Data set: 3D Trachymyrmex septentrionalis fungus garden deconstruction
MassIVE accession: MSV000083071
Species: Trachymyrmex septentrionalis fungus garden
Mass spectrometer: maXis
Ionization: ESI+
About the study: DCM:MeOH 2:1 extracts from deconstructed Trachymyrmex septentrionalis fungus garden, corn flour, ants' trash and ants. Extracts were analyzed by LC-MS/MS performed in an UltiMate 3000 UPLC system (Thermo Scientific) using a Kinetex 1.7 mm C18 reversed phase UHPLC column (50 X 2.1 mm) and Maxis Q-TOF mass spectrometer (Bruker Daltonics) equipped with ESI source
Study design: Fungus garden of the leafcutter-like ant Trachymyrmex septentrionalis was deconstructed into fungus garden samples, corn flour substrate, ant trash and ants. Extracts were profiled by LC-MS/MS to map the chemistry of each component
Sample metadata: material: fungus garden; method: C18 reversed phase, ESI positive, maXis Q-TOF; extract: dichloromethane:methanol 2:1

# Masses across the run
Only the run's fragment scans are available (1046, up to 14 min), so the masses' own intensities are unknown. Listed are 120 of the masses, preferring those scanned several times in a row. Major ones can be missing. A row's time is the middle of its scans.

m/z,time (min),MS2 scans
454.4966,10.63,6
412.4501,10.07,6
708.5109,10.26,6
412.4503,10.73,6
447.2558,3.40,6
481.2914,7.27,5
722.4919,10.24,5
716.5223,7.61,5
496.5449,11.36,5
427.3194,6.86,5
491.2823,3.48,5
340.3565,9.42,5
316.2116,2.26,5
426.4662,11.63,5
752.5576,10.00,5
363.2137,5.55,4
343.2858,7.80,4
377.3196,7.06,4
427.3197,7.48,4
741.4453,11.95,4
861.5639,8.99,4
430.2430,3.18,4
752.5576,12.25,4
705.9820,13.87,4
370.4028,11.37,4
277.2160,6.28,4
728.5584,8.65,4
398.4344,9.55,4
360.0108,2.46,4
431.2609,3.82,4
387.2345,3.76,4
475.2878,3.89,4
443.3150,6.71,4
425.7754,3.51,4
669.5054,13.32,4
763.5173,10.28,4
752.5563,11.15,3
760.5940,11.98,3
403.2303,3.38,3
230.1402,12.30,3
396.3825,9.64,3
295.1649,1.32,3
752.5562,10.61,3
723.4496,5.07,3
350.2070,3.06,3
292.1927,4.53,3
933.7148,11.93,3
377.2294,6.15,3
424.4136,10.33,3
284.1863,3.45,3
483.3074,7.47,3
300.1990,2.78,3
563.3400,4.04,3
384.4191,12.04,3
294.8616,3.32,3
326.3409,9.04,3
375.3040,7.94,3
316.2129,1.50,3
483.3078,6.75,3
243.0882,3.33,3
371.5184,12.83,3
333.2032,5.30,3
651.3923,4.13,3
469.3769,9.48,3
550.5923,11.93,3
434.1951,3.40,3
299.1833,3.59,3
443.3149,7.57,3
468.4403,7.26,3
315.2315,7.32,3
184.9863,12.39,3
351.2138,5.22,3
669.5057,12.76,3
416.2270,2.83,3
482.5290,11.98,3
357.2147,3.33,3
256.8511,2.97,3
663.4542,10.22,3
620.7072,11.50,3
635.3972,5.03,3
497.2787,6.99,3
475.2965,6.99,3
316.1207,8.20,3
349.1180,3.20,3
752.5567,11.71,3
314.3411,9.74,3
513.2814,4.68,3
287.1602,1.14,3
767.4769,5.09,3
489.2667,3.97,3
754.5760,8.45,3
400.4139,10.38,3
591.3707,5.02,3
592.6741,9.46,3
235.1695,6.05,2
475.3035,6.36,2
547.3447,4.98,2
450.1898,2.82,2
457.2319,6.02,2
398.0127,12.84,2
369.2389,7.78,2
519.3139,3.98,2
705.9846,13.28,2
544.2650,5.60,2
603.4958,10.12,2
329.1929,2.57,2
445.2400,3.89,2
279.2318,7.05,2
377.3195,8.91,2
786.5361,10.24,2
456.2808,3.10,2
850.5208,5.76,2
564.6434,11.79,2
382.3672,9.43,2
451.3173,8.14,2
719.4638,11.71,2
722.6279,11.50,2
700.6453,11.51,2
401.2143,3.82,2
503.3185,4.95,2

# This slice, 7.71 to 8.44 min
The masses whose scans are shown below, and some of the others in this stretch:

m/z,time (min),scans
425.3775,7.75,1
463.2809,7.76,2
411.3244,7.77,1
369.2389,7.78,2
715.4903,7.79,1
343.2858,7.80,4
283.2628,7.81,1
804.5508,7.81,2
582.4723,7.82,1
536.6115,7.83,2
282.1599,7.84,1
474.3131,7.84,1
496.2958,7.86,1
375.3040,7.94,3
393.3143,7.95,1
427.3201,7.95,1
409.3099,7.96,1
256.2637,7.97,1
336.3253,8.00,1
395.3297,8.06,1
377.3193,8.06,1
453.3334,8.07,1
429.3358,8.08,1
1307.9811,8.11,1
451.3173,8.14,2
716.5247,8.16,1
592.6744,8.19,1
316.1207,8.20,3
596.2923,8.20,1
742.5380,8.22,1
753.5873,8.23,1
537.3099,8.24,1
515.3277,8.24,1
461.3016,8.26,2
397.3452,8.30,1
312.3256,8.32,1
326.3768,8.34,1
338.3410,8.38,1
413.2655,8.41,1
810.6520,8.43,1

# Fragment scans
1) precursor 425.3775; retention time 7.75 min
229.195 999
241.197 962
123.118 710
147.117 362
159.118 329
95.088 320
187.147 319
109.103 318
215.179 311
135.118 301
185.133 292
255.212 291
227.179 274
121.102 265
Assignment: Composition C30H49O+; not identified further.
Annotated peaks:
255.212 = C19H27+ loss of C11H22O
241.197 = C18H25+ loss of C12H24O
229.195 = C17H25+ loss of C13H24O
227.179 = C17H23+ loss of C13H26O
215.179 = C16H23+
185.133 = C14H17+
159.118 = C12H15+
147.117 = C11H15+
135.118 = C10H15+
121.102 = C9H13+

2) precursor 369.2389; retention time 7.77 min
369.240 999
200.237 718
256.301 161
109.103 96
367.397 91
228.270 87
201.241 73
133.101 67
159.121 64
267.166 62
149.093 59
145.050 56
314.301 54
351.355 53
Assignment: Composition C22H34NaO3+; not identified further. This ion alone may not settle the call.

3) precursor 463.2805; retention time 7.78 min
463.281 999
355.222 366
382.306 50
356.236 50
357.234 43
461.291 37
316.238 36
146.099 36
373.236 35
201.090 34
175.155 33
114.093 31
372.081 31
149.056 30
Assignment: Best ion formula, uncertain: C28H40NaO4+.

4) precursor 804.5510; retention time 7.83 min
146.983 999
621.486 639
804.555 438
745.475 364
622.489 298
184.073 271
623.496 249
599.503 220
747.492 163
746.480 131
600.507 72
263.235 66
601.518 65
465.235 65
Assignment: Tentatively the lipid PC 36:4 (C44H80NO8P, [M+Na]+).
Annotated peaks:
804.555 = precursor
747.492 = C41H73NaO8P+ loss of C3H7N
263.235 = C16H32NaO+
146.983 = C2H5NaO4P+

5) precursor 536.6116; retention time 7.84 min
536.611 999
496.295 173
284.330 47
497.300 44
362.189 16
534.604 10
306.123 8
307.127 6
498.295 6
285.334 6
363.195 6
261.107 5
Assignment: Best ion formula, uncertain: C37H78N+.

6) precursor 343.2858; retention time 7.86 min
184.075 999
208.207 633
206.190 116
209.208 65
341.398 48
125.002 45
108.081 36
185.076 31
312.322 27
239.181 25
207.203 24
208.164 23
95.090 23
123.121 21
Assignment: Candidate ion formulas, none certain: C21H35N4+, score 0.13.

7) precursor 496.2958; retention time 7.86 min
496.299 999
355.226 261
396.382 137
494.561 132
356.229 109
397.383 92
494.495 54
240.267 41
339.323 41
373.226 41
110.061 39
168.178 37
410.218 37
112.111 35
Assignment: Best ion formula, uncertain: C28H44NNaO3P+. This ion alone may not settle the call.

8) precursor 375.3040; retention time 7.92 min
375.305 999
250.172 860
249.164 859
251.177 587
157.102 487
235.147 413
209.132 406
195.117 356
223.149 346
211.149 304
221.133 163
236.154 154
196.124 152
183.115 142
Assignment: Best ion formula, uncertain: C28H39+. Possibly formed in the source.
Annotated peaks:
375.305 = precursor
250.172 = C19H22+•
249.164 = C19H21+ loss of C9H18
223.149 = C17H19+ loss of C11H20
221.133 = C17H17+ loss of C11H22
211.149 = C16H19+ loss of C12H20
209.132 = C16H17+ loss of C12H22
196.124 = C15H16+•
195.117 = C15H15+ loss of C13H24
157.102 = C12H13+

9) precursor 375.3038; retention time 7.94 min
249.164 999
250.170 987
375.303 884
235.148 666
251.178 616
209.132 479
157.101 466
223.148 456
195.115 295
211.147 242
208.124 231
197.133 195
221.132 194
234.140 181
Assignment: Low-mass fragments fit 157.101 C12H13+. Candidate ion formulas, none certain: C20H43N2O2S+, score 0.12.

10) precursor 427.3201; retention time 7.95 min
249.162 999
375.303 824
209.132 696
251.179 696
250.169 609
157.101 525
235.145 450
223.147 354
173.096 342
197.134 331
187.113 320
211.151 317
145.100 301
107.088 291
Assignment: Composition C28H43O3+; not identified further. A better scan would help confirm this.

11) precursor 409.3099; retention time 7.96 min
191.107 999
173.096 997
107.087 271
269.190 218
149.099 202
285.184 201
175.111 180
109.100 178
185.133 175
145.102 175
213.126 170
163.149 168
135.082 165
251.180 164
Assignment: Best ion formula, uncertain: C28H41O2+.
Annotated peaks:
269.190 = C19H25O+ loss of C9H16O
251.180 = C19H23+ loss of C9H18O2
191.107 = C12H15O2+
185.133 = C14H17+
173.096 = C12H13O+
163.149 = C12H19+
145.102 = C11H13+
107.087 = C8H11+

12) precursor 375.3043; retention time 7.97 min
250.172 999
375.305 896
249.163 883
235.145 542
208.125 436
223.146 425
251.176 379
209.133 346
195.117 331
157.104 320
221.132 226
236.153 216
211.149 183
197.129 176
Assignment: Best ion formula, uncertain: C28H39+. Possibly formed in the source.
Annotated peaks:
375.305 = precursor
250.172 = C19H22+•
249.163 = C19H21+ loss of C9H18
221.132 = C17H17+ loss of C11H22
211.149 = C16H19+ loss of C12H20
209.133 = C16H17+ loss of C12H22
208.125 = C16H16+•
195.117 = C15H15+ loss of C13H24

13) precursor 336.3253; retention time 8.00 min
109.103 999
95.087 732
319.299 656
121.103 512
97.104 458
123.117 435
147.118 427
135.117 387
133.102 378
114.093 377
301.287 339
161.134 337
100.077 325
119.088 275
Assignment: Best ion formula, uncertain: C22H42NO+. A better scan would help confirm this. Much of the strong signal is not assigned to this ion.

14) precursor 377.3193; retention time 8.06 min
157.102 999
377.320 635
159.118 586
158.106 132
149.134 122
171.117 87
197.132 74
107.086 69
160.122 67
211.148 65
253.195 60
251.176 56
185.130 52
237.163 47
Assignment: Best ion formula, uncertain: C28H41+.
Annotated peaks:
377.320 = precursor
253.195 = C19H25+ loss of C9H16
211.148 = C16H19+ loss of C12H22
197.132 = C15H17+ loss of C13H24
171.117 = C13H15+
159.118 = C12H15+
157.102 = C12H13+
149.134 = C11H17+
107.086 = C8H11+

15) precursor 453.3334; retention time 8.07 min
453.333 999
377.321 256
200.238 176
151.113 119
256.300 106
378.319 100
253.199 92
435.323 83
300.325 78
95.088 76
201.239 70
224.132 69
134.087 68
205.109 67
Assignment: Best ion formula, uncertain: C30H45O3+. This spectrum alone may not be enough to confirm it.

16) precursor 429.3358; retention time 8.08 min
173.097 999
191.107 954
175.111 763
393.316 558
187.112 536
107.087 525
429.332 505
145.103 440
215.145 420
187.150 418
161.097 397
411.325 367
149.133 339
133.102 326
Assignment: Neutral losses: H2O to 411.325, 2 H2O to 393.316. Low-mass fragments fit 149.133 C11H17+, 133.102 C10H13+, 107.087 C8H11+.

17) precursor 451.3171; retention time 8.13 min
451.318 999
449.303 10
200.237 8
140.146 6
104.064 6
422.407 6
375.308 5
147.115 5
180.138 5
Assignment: Composition C28H44NaO3+; not identified further. This ion alone may not settle the call.

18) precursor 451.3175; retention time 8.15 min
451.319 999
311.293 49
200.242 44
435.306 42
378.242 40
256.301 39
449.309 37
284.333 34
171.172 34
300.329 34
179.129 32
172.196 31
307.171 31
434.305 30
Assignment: Composition C28H44NaO3+; not identified further. This ion alone may not settle the call.

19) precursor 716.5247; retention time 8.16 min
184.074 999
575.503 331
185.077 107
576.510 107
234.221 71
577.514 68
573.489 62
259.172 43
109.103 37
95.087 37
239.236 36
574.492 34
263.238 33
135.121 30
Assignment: Composition C39H75NO8P+; not identified further. Likely class: Glycerophospholipids.
Annotated peaks:
576.510 = C37H68O4+•
575.503 = C37H67O4+ loss of C2H8NO4P
573.489 = C37H65O4+
234.221 = C16H28N+
184.074 = C5H15NO4P+

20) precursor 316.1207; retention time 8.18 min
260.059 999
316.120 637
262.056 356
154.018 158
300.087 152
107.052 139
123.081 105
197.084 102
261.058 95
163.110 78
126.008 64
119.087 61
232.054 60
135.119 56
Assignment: [M+H]+ of C17H18ClN3O, probably Bumetrizole, Cc1cc(-n2nc3ccc(Cl)cc3n2)c(O)c(C(C)(C)C)c1. Likely class: Azoles.
Annotated peaks:
316.120 = precursor
260.059 = C13H11ClN3O+ (*c1cc(C)cc(-n2nc3ccc(Cl)cc3n2)c1O)
232.054 = C13H11ClNO+ loss of C4H8N2
197.084 = C10H14ClN2+ loss of C7H5NO
154.018 = C6H5ClN3+ (*n1nc2ccc(Cl)cc2n1)
123.081 = C8H11O+ loss of C9H8ClN3
119.087 = C9H11+ loss of C8H8ClN3O
Chance of each structure for C17H18ClN3O [M+H]+:
0.88 Bumetrizole, Cc1cc(-n2nc3ccc(Cl)cc3n2)c(O)c(C(C)(C)C)c1
0.12 something else

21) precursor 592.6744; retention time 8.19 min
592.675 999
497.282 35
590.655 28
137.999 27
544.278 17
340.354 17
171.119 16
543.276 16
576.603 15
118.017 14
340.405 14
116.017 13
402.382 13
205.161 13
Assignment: Composition C41H86N+; not identified further. A better scan would help confirm this.

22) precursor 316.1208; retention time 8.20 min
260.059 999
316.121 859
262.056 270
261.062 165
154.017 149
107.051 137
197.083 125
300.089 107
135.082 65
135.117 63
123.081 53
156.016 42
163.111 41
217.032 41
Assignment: [M+H]+ of C17H18ClN3O, probably Bumetrizole, Cc1cc(-n2nc3ccc(Cl)cc3n2)c(O)c(C(C)(C)C)c1. Likely class: Azoles.
Annotated peaks:
316.121 = precursor
300.089 = C16H15ClN3O+ loss of CH4
260.059 = C13H11ClN3O+ (*c1cc(C)cc(-n2nc3ccc(Cl)cc3n2)c1O)
197.083 = C10H14ClN2+ loss of C7H5NO
154.017 = C6H5ClN3+ (*n1nc2ccc(Cl)cc2n1)
135.117 = C10H15+ loss of C7H4ClN3O
135.082 = C9H11O+ loss of C8H8ClN3
123.081 = C8H11O+ loss of C9H8ClN3
Chance of each structure for C17H18ClN3O [M+H]+:
0.88 Bumetrizole, Cc1cc(-n2nc3ccc(Cl)cc3n2)c(O)c(C(C)(C)C)c1
0.12 something else

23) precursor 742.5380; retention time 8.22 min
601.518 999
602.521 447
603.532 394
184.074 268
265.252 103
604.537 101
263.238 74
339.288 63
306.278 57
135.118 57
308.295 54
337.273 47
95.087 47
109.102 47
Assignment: Composition C41H77NO8P+; not identified further. Likely class: Glycerophospholipids.
Annotated peaks:
601.518 = C39H69O4+ loss of C2H8NO4P
339.288 = C21H39O3+
337.273 = C21H37O3+
308.295 = C20H38NO+
306.278 = C20H36NO+
265.252 = C18H33O+
263.238 = C18H31O+
184.074 = C5H15NO4P+
135.118 = C10H15+
109.102 = C8H13+

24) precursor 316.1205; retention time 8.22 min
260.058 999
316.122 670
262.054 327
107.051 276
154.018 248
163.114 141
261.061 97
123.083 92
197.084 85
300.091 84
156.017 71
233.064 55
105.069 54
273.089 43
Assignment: [M+H]+ of C17H18ClN3O, probably Bumetrizole, Cc1cc(-n2nc3ccc(Cl)cc3n2)c(O)c(C(C)(C)C)c1.
Annotated peaks:
316.122 = precursor
300.091 = C16H15ClN3O+ loss of CH4
260.058 = C13H11ClN3O+ (*c1cc(C)cc(-n2nc3ccc(Cl)cc3n2)c1O)
197.084 = C10H14ClN2+ loss of C7H5NO
154.018 = C6H5ClN3+ (*n1nc2ccc(Cl)cc2n1)
Chance of each structure for C17H18ClN3O [M+H]+:
0.86 Bumetrizole, Cc1cc(-n2nc3ccc(Cl)cc3n2)c(O)c(C(C)(C)C)c1
0.14 something else

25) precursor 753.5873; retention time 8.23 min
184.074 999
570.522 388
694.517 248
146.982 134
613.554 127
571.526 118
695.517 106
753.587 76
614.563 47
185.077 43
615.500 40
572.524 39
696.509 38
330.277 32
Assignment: Best ion formula, uncertain: C41H83N2NaO6P+. Likely class: Sphingolipids.
Annotated peaks:
753.587 = precursor
695.517 = C37H73N2NaO6P+ loss of C4H10
694.517 = C38H74NNaO6P+ loss of C3H9N
146.982 = C2H5NaO4P+

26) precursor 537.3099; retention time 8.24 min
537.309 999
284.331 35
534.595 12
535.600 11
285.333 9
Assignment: Best ion formula, uncertain: C31H47NaO4P+. This ion alone may not settle the call.

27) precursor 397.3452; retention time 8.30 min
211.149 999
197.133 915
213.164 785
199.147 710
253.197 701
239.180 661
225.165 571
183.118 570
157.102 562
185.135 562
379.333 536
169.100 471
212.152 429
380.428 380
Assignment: Composition C28H45O+; not identified further. Likely class: Steroids and steroid derivatives.
Annotated peaks:
253.197 = C19H25+ loss of C9H20O
239.180 = C18H23+ loss of C10H22O
225.165 = C17H21+ loss of C11H24O
213.164 = C16H21+ loss of C12H24O
211.149 = C16H19+ loss of C12H26O
197.133 = C15H17+
183.118 = C14H15+
157.102 = C12H13+

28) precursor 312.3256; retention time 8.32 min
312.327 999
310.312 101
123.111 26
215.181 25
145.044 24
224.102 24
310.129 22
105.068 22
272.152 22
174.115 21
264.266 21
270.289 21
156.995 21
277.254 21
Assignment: Best ion formula, uncertain: C20H42NO+.

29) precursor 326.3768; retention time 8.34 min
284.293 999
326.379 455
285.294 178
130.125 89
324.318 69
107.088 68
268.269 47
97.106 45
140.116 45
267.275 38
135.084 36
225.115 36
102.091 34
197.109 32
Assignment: Best ion formula, uncertain: C22H48N+. A better scan would help confirm this.

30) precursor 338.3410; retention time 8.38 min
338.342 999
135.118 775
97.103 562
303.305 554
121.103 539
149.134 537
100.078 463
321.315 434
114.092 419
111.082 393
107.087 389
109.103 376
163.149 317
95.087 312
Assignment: Likely formula C22H43NO ([M+H]+, ion C22H44NO+). Likely class: Fatty Acyls.
Annotated peaks:
338.342 = precursor
321.315 = C22H41O+ loss of NH3
303.305 = C22H39+ loss of H2O + NH3
163.149 = C12H19+
149.134 = C11H17+
135.118 = C10H15+
121.103 = C9H13+
114.092 = C6H12NO+
111.082 = C7H11O+

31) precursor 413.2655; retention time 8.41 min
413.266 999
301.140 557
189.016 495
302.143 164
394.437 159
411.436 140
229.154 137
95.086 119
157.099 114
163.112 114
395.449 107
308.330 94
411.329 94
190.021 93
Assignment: Likely formula C24H38O4 ([M+Na]+, ion C24H38NaO4+). Likely class: Benzene and substituted derivatives.
Annotated peaks:
413.266 = precursor
301.140 = C16H22NaO4+ loss of C8H16
189.016 = C8H6NaO4+
163.112 = C11H15O+
95.086 = C7H11+
Chance of each structure for C24H38O4 [M+Na]+:
0.25 Dioctyl Phthalate, CCCCCCCCOC(=O)c1ccccc1C(=O)OCCCCCCCC
0.20 Diisooctyl phthalate, CC(C)CCCCCOC(=O)c1ccccc1C(=O)OCCCCCC(C)C
0.05 CCCCCCC(C)OC(=O)c1ccccc1C(=O)OC(C)CCCCCC
0.50 something else

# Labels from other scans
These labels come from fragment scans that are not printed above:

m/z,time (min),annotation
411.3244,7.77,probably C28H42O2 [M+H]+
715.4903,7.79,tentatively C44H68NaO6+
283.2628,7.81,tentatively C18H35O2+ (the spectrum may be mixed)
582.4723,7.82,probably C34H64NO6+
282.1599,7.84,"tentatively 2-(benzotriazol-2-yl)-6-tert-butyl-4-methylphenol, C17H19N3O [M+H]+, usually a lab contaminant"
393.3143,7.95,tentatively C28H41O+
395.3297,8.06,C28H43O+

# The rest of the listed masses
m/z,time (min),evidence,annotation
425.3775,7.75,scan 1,C30H49O+
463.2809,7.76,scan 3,tentatively C28H40NaO4+
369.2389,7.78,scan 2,probably C22H34NaO3+
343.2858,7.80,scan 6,unlabelled
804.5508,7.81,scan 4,"tentatively PC 36:4, C44H80NO8P [M+Na]+"
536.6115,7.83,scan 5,tentatively C37H78N+
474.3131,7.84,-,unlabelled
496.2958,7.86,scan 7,tentatively C28H44NNaO3P+
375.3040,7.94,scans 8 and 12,tentatively C28H39+
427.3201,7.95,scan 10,probably C28H43O3+
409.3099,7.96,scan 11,tentatively C28H41O2+
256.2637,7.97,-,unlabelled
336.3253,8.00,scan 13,tentatively C22H42NO+ (the spectrum may be mixed)
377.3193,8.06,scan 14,tentatively C28H41+
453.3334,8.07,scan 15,tentatively C30H45O3+
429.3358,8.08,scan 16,unlabelled
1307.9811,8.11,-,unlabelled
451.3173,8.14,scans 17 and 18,probably C28H44NaO3+
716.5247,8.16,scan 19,C39H75NO8P+
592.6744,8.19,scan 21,probably C41H86N+
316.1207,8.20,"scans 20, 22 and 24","likely Bumetrizole, C17H18ClN3O [M+H]+, usually a lab contaminant"
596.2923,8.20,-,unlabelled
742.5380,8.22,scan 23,C41H77NO8P+
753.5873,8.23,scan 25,tentatively C41H83N2NaO6P+
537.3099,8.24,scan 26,tentatively C31H47NaO4P+
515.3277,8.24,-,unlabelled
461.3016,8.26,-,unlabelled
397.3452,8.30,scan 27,C28H45O+
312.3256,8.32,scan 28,tentatively C20H42NO+
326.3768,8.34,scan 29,tentatively C22H48N+
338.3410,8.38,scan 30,probably C22H43NO [M+H]+
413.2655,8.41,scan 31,probably C24H38O4 [M+Na]+
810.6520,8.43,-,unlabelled